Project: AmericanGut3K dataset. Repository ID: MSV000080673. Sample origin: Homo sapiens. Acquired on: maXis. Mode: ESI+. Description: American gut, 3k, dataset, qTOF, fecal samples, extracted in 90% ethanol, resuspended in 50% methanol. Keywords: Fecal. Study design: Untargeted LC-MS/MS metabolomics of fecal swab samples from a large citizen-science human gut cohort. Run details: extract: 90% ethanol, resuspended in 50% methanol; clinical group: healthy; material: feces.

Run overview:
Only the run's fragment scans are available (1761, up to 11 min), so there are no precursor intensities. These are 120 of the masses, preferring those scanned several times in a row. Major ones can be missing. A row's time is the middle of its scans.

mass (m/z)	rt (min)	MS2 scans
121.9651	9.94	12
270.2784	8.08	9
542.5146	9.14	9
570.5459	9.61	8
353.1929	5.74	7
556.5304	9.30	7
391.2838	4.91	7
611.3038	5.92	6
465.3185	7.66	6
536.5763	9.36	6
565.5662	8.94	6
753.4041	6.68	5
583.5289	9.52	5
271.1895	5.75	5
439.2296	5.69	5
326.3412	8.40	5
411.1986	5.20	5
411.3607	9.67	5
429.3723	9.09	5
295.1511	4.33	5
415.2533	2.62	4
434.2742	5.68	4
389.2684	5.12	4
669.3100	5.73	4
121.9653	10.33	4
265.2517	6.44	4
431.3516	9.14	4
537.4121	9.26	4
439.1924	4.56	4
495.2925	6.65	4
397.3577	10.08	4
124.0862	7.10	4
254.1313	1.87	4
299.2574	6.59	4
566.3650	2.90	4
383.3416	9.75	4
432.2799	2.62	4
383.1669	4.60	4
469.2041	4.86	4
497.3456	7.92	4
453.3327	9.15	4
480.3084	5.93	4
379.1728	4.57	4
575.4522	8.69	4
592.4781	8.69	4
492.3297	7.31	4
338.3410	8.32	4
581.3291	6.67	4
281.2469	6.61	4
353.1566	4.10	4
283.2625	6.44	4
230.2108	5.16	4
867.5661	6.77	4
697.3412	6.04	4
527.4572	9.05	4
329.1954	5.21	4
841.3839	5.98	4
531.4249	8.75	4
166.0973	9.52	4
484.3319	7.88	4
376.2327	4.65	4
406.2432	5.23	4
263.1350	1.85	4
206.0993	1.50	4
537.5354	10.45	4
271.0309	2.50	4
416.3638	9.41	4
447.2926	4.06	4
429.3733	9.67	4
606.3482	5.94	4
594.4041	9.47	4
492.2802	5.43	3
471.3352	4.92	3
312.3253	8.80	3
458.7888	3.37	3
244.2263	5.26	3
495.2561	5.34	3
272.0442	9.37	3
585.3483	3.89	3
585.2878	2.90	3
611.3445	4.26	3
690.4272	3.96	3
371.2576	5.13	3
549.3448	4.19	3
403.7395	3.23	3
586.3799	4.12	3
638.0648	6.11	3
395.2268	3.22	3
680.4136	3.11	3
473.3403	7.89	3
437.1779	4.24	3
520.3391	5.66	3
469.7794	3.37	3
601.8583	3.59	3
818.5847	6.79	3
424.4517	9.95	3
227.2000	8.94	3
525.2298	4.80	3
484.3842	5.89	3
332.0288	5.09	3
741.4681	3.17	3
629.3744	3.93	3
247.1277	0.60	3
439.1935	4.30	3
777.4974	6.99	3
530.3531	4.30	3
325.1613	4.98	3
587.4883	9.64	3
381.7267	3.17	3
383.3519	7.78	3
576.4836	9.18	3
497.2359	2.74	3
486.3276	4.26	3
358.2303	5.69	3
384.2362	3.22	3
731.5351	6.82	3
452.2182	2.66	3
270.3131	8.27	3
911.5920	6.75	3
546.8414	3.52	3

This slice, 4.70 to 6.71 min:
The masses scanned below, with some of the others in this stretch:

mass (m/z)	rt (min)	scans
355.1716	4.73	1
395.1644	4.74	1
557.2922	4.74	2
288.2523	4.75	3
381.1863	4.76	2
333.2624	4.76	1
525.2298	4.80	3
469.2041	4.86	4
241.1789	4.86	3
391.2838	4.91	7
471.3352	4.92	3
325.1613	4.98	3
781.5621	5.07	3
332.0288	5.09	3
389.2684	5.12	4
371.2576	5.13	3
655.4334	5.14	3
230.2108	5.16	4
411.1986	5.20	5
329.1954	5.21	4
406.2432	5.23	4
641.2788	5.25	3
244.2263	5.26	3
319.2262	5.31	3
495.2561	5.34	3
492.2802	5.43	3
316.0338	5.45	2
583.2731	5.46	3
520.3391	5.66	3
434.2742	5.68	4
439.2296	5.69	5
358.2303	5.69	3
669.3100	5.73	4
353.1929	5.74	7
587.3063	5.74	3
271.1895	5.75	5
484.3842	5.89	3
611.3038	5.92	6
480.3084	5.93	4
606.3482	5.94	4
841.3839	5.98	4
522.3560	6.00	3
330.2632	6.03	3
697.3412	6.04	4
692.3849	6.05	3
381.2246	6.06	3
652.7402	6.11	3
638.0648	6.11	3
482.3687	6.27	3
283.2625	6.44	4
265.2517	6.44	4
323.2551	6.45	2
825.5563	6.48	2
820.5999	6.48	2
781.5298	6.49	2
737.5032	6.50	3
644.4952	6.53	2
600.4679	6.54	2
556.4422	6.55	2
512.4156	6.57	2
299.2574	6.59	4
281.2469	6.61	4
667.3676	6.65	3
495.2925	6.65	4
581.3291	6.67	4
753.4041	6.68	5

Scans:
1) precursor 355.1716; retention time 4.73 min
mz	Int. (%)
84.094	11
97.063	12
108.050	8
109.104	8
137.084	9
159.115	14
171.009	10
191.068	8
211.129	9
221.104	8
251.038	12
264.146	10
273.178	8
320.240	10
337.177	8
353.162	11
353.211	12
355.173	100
Tentative composition C16H28NaO7+.

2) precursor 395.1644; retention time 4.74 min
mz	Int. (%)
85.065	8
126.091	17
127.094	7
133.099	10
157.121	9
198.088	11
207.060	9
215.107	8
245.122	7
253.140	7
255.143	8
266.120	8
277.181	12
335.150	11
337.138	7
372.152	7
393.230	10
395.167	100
The ion at 198.088 would be the monomer if this is a proton-bound dimer. Mass differences fit C5H7NO3 to 266.120. By mass alone: 85.065 C5H9O+. No formula scored well. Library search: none.

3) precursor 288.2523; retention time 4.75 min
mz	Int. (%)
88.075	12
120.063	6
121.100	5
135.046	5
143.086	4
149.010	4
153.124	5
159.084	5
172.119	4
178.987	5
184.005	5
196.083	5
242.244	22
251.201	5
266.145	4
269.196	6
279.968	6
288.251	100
Likely formula C16H33NO3 ([M+H]+, ion C16H34NO3+).

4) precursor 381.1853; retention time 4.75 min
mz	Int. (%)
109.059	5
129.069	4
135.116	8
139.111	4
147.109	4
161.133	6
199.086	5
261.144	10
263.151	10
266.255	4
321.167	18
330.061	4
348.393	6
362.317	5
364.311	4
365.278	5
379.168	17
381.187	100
Tentative composition C18H30NaO7+. A better scan would help confirm this.

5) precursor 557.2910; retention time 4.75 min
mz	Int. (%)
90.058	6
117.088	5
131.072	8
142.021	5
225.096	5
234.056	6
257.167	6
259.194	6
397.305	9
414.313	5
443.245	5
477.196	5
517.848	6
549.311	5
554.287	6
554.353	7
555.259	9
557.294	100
Tentative composition C24H41N6O9+. This spectrum alone may not be enough to confirm it.

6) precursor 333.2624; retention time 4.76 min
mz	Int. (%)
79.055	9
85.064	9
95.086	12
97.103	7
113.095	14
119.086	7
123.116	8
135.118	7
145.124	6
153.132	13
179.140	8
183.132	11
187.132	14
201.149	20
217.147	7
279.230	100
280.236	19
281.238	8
Likely formula C18H36O5 ([M+H]+, ion C18H37O5+). Likely class: Fatty Acyls.
Peak assignments: 279.230 C18H31O2+ (3 H2O lost); 201.149 C11H21O3+; 187.132 C10H19O3+; 123.116 C9H15+; 119.086 C9H11+; 113.095 C7H13O+; 85.064 C5H9O+; 79.055 C6H7+

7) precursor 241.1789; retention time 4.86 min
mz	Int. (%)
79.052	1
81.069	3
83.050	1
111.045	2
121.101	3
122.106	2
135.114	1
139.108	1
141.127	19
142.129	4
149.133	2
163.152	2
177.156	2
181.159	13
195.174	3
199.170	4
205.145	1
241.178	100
Ion formula C14H25O3+; adduct and structure open.
Peak assignments: 241.178 C14H25O3+ precursor; 195.174 C13H23O+ (CH2O2 lost); 149.133 C11H17+ (C3H8O3 lost); 141.127 C9H17O+; 121.101 C9H13+; 81.069 C6H9+

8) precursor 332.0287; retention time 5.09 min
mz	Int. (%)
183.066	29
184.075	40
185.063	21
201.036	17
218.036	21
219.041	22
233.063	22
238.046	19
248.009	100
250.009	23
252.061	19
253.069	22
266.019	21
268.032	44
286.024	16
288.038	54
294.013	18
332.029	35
Mass differences fit CO2 to 288.038. No formula scored well. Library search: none.

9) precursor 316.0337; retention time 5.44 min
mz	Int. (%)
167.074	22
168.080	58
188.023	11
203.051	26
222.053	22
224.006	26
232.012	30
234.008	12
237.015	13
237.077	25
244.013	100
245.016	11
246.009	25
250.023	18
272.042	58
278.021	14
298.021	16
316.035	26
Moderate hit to Efavirenz, O=C1Nc2ccc(Cl)cc2C(C#CC2CC2)(C(F)(F)F)O1; C14H9ClF3NO2 as [M+H]+. The formula is firmer than the structure. (Benzoxazines).
Peak assignments: 316.035 C14H10ClF3NO2+ precursor; 298.021 C14H8ClF3NO+ (H2O lost); 272.042 C13H10ClF3N+ (CO2 lost); 246.009 C13H6ClFNO+; 244.013 C11H6ClF3N+ (C3H4O2 lost); 237.077 C13H10F3N+•; 237.015 C12H4F3O2+ (C2H6ClN lost); 232.012 C10H6ClF3N+ (C4H4O2 lost); 222.053 C12H7F3N+ (C2H3ClO2 lost); 168.080 C12H10N+; 167.074 C9H10FNO+•

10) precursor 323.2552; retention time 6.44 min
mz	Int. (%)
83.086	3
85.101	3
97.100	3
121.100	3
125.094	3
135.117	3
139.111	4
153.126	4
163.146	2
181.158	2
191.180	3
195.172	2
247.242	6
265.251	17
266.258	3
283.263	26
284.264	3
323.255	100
Tentative composition C18H36NaO3+.
Peak assignments: 323.255 C18H36NaO3+ precursor; 283.263 C18H35O2+ (HNaO lost); 265.251 C18H33O+; 247.242 C18H31+; 181.158 C12H21O+; 153.126 C10H17O+; 139.111 C9H15O+; 135.117 C10H15+; 121.100 C9H13+; 97.100 C7H13+; 85.101 C6H13+; 83.086 C6H11+

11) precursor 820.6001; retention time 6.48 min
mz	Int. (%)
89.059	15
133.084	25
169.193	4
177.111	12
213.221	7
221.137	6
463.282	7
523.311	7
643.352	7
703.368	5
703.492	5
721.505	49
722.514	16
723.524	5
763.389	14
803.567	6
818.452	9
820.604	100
Mass differences fit NH3 to 803.567. By mass alone: 169.193 C12H25+, 89.059 C4H9O2+. No formula scored well. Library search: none.

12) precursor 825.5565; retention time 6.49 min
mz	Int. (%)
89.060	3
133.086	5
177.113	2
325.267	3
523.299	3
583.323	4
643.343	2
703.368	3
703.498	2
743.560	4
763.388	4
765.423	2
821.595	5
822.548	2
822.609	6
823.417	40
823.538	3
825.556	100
Tentative composition C40H82NaO15+. This ion alone may not settle the call.

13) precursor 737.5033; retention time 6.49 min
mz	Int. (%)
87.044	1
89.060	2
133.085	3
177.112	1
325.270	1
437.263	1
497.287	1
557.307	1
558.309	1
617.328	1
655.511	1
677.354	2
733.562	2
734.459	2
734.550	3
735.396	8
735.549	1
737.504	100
Tentative composition C36H74NaO13+. This ion alone may not settle the call.

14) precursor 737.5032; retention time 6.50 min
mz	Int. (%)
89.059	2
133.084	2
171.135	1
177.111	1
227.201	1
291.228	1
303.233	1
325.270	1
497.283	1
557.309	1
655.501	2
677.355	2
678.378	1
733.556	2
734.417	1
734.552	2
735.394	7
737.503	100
Tentative composition C36H74NaO13+. This ion alone may not settle the call.

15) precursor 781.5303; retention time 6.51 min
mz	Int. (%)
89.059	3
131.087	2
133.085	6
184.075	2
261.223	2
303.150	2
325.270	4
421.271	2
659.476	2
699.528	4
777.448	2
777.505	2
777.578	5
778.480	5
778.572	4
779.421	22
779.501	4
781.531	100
Tentative composition C38H78NaO14+. This ion alone may not settle the call.

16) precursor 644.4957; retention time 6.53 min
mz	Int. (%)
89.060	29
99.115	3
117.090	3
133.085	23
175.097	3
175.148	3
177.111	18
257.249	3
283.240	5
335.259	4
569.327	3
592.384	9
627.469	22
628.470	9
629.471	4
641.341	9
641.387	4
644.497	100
Mass differences fit NH3 to 627.469. By mass alone: 89.060 C4H9O2+. No formula scored well. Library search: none.

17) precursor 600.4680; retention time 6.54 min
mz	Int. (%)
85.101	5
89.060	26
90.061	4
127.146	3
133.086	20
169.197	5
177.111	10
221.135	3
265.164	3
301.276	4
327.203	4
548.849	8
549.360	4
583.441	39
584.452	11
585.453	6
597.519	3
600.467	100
[M+NH4]+ of C30H62O10; a weak lead is Polidocanol, CCCCCCCCCCCCOCCOCCOCCOCCOCCOCCOCCOCCOCCO or something close to it. A better scan would help confirm this.
Peak assignments: 600.467 C30H66NO10+ precursor; 583.441 C30H63O10+ (NH3 lost); 301.276 C21H35N+•; 265.164 C12H25O6+; 133.086 C6H13O3+; 127.146 C9H19+; 89.060 C4H9O2+; 85.101 C6H13+

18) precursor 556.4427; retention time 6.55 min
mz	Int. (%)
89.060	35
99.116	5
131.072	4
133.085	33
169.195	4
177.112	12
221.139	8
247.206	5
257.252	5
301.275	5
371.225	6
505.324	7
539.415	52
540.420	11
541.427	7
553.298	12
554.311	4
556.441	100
[M+NH4]+ of C28H58O9; a weak lead is Octaethylene glycol monododecyl ether, CCCCCCCCCCCCOCCOCCOCCOCCOCCOCCOCCOCCO or something close to it.
Peak assignments: 556.441 C28H62NO9+ precursor; 539.415 C28H59O9+ (NH3 lost); 371.225 C16H35O9+; 247.206 C17H27O+; 221.139 C13H19NO2+•; 169.195 C12H25+; 133.085 C6H13O3+; 99.116 C7H15+; 89.060 C4H9O2+

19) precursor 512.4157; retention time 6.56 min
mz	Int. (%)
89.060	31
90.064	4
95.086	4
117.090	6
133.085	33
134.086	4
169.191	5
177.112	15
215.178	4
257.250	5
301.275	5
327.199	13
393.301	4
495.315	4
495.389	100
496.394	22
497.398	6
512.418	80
Mass differences fit NH3 to 495.389. By mass alone: 89.060 C4H9O2+. No formula scored well. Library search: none.

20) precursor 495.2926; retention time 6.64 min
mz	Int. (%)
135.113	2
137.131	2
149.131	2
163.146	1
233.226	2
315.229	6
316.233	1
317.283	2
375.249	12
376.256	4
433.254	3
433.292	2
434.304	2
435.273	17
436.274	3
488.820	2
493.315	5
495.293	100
Tentative composition C25H44NaO8+. A better scan would help confirm this.
Peak assignments: 495.293 C25H44NaO8+ precursor; 435.273 C25H39O6+; 433.292 C24H42NaO5+ (CH2O3 lost); 317.283 C22H37O+; 315.229 C19H32NaO2+; 233.226 C17H29+; 149.131 C11H17+; 137.131 C10H17+

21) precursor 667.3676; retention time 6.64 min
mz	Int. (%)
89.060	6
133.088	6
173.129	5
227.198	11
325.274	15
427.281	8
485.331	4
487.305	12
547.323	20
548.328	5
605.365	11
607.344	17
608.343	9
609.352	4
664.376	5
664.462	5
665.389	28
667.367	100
Mass differences fit C2H4O2 to 607.344, C6H12O6 to 487.305. By mass alone: 89.060 C4H9O2+. No formula scored well. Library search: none.

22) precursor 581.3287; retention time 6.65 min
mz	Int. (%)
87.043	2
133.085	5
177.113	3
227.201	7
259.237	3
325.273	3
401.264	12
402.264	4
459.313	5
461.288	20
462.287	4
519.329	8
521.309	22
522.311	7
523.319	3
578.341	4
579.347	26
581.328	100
Tentative composition C29H50NaO10+.
Peak assignments: 581.328 C29H50NaO10+ precursor; 523.319 C27H48NaO8+ (C2H2O2 lost); 519.329 C28H48NaO7+ (CH2O3 lost); 401.264 C23H38NaO4+; 325.273 C20H37O3+; 227.201 C14H27O2+; 133.085 C6H13O3+; 87.043 C4H7O2+

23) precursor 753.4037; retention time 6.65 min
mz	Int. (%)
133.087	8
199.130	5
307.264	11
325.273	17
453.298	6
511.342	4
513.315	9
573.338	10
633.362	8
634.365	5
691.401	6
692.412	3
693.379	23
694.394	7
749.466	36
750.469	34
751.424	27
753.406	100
Mass differences fit C2H4O2 to 693.379, C6H12O6 to 573.338. No formula scored well. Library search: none.

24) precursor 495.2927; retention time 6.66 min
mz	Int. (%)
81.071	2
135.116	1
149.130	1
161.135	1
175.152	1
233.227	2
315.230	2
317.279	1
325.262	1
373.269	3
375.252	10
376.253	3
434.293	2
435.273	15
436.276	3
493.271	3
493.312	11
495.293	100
Tentative composition C25H44NaO8+. A better scan would help confirm this.
Peak assignments: 495.293 C25H44NaO8+ precursor; 435.273 C25H39O6+; 375.252 C23H35O4+; 317.279 C20H38NaO+; 315.230 C19H32NaO2+; 135.116 C10H15+

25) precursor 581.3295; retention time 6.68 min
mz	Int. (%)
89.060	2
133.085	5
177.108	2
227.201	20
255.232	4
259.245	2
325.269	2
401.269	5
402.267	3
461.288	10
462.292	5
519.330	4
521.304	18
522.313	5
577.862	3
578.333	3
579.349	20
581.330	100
Tentative composition C31H49O10+. A better scan would help confirm this.

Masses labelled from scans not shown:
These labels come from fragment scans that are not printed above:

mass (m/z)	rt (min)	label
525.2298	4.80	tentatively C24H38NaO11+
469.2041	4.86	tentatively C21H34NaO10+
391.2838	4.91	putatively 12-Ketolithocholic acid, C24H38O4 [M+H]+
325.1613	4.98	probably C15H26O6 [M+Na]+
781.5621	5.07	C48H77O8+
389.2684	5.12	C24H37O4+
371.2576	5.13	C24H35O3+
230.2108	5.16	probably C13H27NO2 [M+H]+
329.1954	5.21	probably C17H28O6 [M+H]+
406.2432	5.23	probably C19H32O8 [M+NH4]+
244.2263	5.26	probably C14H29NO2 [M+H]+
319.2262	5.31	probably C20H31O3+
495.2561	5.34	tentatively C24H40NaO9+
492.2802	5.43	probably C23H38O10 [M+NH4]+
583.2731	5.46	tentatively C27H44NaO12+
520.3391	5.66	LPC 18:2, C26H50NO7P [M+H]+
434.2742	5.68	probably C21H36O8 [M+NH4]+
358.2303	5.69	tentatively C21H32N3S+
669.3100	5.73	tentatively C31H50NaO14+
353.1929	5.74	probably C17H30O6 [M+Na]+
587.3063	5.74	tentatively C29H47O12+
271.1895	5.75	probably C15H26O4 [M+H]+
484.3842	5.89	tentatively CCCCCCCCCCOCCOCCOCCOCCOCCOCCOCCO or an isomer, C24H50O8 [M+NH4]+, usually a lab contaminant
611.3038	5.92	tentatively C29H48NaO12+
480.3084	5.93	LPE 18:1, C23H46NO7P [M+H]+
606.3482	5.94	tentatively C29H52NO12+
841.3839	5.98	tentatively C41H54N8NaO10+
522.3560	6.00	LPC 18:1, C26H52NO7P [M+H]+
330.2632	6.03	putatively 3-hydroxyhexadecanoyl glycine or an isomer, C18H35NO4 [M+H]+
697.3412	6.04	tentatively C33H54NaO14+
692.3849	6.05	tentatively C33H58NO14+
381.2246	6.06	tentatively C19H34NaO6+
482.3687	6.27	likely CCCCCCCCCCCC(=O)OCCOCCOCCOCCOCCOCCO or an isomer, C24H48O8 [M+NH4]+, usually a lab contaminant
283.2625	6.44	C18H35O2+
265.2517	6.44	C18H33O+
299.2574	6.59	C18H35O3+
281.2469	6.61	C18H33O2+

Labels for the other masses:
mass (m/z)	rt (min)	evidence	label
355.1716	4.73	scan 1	tentatively C16H28NaO7+
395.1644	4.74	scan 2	unlabelled
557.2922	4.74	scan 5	tentatively C24H41N6O9+
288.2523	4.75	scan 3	probably C16H33NO3 [M+H]+
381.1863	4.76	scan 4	tentatively C18H30NaO7+
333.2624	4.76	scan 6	probably C18H36O5 [M+H]+
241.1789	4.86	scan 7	C14H25O3+
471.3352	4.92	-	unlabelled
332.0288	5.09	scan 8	unlabelled
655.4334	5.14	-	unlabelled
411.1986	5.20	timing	probably [M+Na]+ of the molecule that gives 406.2432 (C19H32O8)
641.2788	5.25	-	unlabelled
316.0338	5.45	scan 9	tentatively Efavirenz or an isomer, C14H9ClF3NO2 [M+H]+
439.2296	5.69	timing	probably [M+Na]+ of the molecule that gives 434.2742 (C21H36O8)
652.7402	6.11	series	probably a PEG-type polymer or detergent, one of a series with steps of C2H4O
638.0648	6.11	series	probably a PEG-type polymer or detergent, one of a series with steps of C2H4O
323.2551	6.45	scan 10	tentatively C18H36NaO3+
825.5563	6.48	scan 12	tentatively C40H82NaO15+
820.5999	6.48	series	probably a PEG-type polymer or detergent, one of a series with steps of C2H4O
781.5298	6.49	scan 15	tentatively C38H78NaO14+
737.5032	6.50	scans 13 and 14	tentatively C36H74NaO13+
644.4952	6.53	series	probably a PEG-type polymer or detergent, one of a series with steps of C2H4O
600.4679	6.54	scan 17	tentatively Polidocanol or an isomer, C30H62O10 [M+NH4]+, usually a lab contaminant
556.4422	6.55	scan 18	tentatively Octaethylene glycol monododecyl ether or an isomer, C28H58O9 [M+NH4]+, usually a lab contaminant
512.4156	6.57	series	probably a PEG-type polymer or detergent, one of a series with steps of C2H4O
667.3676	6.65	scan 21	unlabelled
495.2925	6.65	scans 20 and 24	tentatively C25H44NaO8+
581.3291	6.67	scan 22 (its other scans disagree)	tentatively C29H50NaO10+
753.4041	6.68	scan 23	unlabelled

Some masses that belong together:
- At 5.23 min, 2 masses probably come from one molecule, C19H32O8: 406.2432 [M+NH4]+ and 411.1986 [M+Na]+.
- At 5.68 min, 2 masses probably come from one molecule, C21H36O8: 434.2742 [M+NH4]+ and 439.2296 [M+Na]+.